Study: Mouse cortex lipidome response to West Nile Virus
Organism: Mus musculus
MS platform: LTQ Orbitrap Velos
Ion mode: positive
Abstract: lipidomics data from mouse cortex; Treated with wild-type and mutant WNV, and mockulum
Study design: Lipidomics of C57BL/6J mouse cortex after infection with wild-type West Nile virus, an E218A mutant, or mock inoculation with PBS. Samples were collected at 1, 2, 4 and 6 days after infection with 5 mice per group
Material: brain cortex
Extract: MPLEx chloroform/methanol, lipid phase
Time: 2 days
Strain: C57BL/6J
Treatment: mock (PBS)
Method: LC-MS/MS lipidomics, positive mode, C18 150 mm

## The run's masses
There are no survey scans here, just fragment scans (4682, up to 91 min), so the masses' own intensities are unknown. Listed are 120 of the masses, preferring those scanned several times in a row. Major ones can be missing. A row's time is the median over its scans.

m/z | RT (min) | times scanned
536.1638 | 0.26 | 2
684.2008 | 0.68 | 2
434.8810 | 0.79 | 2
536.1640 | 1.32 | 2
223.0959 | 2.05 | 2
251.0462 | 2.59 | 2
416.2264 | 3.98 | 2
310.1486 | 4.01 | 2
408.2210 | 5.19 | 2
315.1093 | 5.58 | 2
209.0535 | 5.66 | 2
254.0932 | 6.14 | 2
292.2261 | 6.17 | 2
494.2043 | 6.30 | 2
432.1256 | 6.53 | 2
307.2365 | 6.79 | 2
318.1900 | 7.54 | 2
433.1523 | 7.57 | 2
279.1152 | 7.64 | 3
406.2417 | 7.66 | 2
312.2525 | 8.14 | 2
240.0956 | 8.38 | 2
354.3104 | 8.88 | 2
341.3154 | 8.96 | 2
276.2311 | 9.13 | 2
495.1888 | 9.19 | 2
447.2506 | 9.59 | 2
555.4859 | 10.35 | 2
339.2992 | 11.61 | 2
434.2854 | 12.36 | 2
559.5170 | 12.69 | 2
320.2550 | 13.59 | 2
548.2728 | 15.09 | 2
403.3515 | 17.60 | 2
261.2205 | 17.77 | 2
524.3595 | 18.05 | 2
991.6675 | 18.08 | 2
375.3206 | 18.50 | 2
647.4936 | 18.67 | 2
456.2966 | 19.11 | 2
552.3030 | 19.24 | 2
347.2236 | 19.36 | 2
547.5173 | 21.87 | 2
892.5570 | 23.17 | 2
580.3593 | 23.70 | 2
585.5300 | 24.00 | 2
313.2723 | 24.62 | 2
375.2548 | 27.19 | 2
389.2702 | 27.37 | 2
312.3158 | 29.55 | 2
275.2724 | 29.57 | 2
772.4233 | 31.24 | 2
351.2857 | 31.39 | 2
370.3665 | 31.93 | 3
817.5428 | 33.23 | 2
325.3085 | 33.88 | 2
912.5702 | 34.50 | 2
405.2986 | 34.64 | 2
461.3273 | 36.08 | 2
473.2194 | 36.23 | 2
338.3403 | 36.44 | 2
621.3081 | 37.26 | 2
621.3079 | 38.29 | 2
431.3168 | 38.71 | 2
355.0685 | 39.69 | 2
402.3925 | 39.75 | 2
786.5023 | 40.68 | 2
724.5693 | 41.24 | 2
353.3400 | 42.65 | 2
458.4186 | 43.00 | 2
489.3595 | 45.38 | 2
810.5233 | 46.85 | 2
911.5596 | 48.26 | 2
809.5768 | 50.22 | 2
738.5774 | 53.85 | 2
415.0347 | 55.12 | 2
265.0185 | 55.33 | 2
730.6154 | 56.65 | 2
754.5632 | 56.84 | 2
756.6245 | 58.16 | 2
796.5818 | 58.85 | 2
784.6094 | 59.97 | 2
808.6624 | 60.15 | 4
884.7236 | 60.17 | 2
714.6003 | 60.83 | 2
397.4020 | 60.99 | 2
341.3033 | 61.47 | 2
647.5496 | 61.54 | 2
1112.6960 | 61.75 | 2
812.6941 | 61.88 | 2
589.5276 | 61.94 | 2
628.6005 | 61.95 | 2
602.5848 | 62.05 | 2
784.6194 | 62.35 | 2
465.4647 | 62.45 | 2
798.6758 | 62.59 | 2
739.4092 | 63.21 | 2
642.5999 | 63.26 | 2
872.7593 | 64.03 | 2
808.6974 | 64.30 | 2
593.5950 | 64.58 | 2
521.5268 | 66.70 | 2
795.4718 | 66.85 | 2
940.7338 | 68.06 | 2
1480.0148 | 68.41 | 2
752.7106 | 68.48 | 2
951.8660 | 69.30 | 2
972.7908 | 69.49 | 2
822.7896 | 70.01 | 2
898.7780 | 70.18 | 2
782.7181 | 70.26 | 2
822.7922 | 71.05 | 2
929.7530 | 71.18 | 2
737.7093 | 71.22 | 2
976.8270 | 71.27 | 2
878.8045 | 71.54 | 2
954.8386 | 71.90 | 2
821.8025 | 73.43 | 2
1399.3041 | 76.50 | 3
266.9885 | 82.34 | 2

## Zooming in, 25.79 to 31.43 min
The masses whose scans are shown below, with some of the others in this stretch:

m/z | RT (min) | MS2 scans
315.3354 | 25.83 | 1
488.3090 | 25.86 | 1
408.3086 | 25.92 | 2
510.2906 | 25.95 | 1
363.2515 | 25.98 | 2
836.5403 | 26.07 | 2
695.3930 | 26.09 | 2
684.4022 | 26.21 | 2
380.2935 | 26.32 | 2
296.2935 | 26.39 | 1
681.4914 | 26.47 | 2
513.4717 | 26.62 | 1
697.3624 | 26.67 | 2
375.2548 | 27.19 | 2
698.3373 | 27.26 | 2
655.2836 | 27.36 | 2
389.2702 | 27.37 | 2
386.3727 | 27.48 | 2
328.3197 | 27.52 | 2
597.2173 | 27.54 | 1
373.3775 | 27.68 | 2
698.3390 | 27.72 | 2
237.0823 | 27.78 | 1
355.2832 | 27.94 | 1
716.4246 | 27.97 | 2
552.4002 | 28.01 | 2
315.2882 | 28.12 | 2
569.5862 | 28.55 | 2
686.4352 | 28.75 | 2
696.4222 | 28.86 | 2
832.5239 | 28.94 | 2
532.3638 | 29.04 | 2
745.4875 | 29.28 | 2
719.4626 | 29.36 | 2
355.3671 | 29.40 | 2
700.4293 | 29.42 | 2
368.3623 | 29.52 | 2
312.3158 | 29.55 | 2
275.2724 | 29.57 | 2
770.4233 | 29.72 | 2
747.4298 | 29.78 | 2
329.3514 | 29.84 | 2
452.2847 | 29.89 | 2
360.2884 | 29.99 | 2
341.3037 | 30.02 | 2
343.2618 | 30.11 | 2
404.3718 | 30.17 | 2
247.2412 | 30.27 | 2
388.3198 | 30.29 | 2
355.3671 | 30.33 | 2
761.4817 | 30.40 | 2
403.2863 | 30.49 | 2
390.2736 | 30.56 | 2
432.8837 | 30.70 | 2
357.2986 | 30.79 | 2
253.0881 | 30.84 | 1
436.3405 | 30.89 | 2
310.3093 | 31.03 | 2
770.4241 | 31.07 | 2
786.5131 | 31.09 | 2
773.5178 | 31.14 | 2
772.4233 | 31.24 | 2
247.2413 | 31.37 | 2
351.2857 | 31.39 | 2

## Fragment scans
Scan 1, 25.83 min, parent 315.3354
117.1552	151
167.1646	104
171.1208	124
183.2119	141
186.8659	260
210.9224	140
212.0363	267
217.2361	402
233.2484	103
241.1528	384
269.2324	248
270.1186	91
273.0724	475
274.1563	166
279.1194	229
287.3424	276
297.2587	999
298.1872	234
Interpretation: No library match. No confident formula. Precursor loses CO to 287.3424.

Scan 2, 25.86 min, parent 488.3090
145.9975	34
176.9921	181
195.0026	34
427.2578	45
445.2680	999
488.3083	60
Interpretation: Probably LPE O-18:1, C23H48NO6P, as [M+Na]+.
Assigned peaks:
m/z 488.3083 C23H48NNaO6P+ precursor
m/z 445.2680 C21H43NaO6P+
m/z 427.2578 C21H41NaO5P+
m/z 176.9921 C3H7NaO5P+

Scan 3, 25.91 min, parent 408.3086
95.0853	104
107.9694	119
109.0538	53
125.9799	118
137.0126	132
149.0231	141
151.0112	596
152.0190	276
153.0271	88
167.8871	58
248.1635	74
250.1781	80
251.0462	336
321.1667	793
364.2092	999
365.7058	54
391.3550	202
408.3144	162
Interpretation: Best ion formula, uncertain: C24H42NO4+. This scan alone may not settle the call. Much of the strong signal is not assigned to this ion.

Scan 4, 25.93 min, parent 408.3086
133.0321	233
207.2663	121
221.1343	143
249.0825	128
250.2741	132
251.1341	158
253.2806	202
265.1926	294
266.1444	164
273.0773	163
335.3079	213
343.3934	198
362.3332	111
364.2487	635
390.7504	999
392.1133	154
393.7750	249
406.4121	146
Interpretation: Best ion formula, uncertain: C24H42NO4+. This scan alone may not settle the call.

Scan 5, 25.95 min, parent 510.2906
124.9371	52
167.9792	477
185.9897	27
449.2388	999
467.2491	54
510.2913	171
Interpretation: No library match. No confident formula.

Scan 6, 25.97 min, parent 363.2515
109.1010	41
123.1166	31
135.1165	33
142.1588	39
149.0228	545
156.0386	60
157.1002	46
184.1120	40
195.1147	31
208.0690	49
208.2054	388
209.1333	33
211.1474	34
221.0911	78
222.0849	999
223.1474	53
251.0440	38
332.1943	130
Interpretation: Ion formula C22H35O4+; adduct and structure open. This scan alone may not settle the call.

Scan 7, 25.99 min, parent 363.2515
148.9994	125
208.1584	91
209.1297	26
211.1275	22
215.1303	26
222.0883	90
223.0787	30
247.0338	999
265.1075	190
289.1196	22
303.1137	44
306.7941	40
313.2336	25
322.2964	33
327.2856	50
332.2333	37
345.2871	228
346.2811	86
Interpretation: Best ion formula, uncertain: C22H35O4+. Much of the strong signal is not assigned to this ion.

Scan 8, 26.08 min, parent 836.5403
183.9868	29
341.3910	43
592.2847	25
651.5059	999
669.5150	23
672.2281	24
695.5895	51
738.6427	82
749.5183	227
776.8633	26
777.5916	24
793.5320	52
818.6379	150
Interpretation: Best ion formula, uncertain: C46H79NO10P+.
Assigned peaks:
m/z 651.5059 C38H69NO7+•

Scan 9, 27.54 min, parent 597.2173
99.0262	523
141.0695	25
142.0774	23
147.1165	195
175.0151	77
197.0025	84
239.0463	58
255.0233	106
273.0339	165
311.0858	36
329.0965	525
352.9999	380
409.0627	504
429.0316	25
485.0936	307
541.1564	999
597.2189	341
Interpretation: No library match. No confident formula. Precursor loses C4H8 to 541.1564. By mass alone: 147.1165 C11H15+.

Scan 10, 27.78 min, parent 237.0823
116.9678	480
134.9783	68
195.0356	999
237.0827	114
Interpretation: Likely inorganic or metal-containing ion.

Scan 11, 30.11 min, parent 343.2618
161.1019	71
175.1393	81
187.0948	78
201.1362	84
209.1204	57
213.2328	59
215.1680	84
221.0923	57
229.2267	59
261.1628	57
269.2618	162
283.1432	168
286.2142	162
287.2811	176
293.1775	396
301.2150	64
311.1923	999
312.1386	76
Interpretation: Ion formula C23H35O2+; adduct and structure open. This scan alone may not settle the call.

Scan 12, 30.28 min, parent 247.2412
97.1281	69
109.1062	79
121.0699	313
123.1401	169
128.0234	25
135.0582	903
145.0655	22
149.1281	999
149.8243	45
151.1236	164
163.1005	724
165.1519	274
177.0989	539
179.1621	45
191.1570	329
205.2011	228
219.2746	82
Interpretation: Ion formula C18H31+; adduct and structure open. This scan alone may not settle the call. Much of the strong signal is not assigned to this ion.

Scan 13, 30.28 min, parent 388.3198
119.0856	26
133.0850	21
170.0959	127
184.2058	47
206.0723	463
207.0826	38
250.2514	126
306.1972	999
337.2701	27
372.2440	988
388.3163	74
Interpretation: Best ion formula, uncertain: C25H42NO2+. This scan alone may not settle the call. Much of the strong signal is not assigned to this ion.

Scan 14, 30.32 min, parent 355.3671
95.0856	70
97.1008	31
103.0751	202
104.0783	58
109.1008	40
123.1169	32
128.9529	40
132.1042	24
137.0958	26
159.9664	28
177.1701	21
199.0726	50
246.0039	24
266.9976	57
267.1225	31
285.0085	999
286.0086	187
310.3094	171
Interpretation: Likely siloxane background ion.

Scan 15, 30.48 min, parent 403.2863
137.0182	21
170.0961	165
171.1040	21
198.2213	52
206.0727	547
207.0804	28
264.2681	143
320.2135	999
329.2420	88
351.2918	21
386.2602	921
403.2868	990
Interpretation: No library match. Ranked ion formulas (unconfirmed): C25H40ClN2+, score 0.23. Precursor loses NH3 to 386.2602. By mass alone: 170.0961 C12H12N+.

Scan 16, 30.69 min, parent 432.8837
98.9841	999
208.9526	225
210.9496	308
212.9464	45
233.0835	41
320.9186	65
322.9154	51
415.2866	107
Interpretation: Likely inorganic or metal-containing ion.

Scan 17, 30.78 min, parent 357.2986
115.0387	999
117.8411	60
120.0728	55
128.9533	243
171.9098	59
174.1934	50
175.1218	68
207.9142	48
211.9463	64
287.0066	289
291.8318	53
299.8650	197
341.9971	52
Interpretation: Best ion formula, uncertain: C21H41O4+. Likely class: Fatty Acyls. This scan alone may not settle the call.
Assigned peaks:
m/z 115.0387 C5H7O3+

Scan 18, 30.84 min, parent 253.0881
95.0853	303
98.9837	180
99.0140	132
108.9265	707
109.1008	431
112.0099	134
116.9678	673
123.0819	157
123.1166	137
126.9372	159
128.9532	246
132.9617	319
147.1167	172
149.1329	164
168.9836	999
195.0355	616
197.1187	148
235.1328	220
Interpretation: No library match. No confident formula. By mass alone: 147.1167 C11H15+, 123.1166 C9H15+, 109.1008 C8H13+, 95.0853 C7H11+.

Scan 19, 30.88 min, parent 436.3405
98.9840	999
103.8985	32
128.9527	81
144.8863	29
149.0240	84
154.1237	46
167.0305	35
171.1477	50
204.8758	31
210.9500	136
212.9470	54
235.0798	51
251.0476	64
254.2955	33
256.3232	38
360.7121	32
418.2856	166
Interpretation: Best ion formula, uncertain: C26H46NO4+. This scan alone may not settle the call. Much of the strong signal is not assigned to this ion.

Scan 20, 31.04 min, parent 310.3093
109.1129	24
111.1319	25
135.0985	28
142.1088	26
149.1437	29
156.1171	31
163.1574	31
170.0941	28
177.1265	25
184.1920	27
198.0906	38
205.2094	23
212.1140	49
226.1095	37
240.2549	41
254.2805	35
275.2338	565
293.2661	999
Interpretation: Best ion formula, uncertain: C20H40NO+. Much of the strong signal is not assigned to this ion.

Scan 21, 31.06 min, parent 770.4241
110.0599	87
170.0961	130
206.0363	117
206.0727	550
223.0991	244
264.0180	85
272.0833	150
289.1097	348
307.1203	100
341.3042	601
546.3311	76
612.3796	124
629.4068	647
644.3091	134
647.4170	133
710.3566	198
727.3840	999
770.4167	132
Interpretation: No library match. No confident formula. Precursor loses C2H8NO4P to 629.4068. By mass alone: 170.0961 C12H12N+, 110.0599 C6H8NO+.

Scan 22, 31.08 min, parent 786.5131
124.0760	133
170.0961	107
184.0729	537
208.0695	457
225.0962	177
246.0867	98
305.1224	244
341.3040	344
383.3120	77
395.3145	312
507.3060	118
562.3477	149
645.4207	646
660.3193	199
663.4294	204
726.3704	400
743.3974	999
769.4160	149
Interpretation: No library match. No confident formula. By mass alone: 170.0961 C12H12N+, 124.0760 C7H10NO+.

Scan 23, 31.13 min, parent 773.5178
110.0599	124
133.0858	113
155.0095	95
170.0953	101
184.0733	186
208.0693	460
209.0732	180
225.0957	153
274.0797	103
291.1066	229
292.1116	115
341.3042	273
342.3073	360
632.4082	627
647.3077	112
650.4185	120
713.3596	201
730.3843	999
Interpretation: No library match. No confident formula. By mass alone: 133.0858 C6H13O3+, 110.0599 C6H8NO+.

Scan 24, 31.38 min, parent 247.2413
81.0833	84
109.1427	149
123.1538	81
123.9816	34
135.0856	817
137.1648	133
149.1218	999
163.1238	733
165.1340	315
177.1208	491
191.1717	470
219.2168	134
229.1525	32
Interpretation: Ion formula C18H31+; adduct and structure open. This scan alone may not settle the call. Much of the strong signal is not assigned to this ion.

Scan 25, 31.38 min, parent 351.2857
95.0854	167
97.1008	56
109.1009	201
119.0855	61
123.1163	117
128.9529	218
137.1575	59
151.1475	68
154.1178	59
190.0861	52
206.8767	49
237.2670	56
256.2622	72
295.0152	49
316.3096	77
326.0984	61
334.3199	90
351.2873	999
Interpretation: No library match. No confident formula. By mass alone: 151.1475 C11H19+, 123.1163 C9H15+, 119.0855 C9H11+, 109.1009 C8H13+, 97.1008 C7H13+, 95.0854 C7H11+.

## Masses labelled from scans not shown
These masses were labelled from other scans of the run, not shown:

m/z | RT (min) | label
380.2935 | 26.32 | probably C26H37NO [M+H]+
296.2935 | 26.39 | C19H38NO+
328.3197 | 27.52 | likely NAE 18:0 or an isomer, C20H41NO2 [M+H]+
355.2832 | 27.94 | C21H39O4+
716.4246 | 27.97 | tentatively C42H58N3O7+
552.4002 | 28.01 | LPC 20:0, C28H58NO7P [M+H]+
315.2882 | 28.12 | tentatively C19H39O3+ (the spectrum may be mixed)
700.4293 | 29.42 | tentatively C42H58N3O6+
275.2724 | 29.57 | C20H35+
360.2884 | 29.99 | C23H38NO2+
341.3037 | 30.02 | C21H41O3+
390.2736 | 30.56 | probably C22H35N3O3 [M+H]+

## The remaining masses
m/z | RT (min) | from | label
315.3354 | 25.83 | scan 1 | not assigned
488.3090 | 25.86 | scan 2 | likely LPE O-18:1, C23H48NO6P [M+Na]+
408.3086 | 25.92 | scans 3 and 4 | tentatively C24H42NO4+ (the spectrum may be mixed)
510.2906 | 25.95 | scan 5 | not assigned
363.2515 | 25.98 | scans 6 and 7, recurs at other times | probably C22H35O4+ (perhaps background, or a peak's tail)
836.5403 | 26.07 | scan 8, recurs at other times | tentatively C46H79NO10P+ (perhaps background, or a peak's tail)
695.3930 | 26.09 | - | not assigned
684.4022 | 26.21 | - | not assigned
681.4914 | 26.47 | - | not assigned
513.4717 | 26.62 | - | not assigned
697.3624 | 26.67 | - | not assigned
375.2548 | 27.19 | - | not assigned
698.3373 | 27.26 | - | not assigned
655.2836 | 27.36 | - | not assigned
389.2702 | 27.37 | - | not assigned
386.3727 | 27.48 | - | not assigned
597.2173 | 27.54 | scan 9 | not assigned
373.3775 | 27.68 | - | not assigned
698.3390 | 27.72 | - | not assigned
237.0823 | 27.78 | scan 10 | probably an inorganic or metal-containing ion
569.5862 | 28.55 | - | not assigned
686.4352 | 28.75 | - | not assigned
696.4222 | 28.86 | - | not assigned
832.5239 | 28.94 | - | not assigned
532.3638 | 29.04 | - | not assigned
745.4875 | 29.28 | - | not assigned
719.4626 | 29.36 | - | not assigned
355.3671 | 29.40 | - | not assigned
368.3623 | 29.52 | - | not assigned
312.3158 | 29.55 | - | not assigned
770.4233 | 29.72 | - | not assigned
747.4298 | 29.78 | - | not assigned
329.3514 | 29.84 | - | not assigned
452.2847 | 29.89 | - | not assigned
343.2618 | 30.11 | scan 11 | probably C23H35O2+
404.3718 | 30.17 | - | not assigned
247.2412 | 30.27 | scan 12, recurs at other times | probably C18H31+ (the spectrum may be mixed) (perhaps background, or a peak's tail)
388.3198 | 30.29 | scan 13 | tentatively C25H42NO2+ (the spectrum may be mixed)
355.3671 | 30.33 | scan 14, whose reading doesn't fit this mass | not assigned
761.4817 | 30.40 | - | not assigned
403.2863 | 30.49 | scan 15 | not assigned
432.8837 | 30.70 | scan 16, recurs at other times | probably an inorganic or metal-containing ion (perhaps background, or a peak's tail)
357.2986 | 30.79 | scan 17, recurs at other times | tentatively C21H41O4+ (perhaps background, or a peak's tail)
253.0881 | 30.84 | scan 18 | not assigned
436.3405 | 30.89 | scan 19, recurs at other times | tentatively C26H46NO4+ (the spectrum may be mixed) (perhaps background, or a peak's tail)
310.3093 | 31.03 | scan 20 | tentatively C20H40NO+ (the spectrum may be mixed)
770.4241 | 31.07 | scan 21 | not assigned
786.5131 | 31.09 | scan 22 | not assigned
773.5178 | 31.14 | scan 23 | not assigned
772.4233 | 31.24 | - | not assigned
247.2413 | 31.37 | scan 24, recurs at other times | probably C18H31+ (the spectrum may be mixed) (perhaps background, or a peak's tail)
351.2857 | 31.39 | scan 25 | not assigned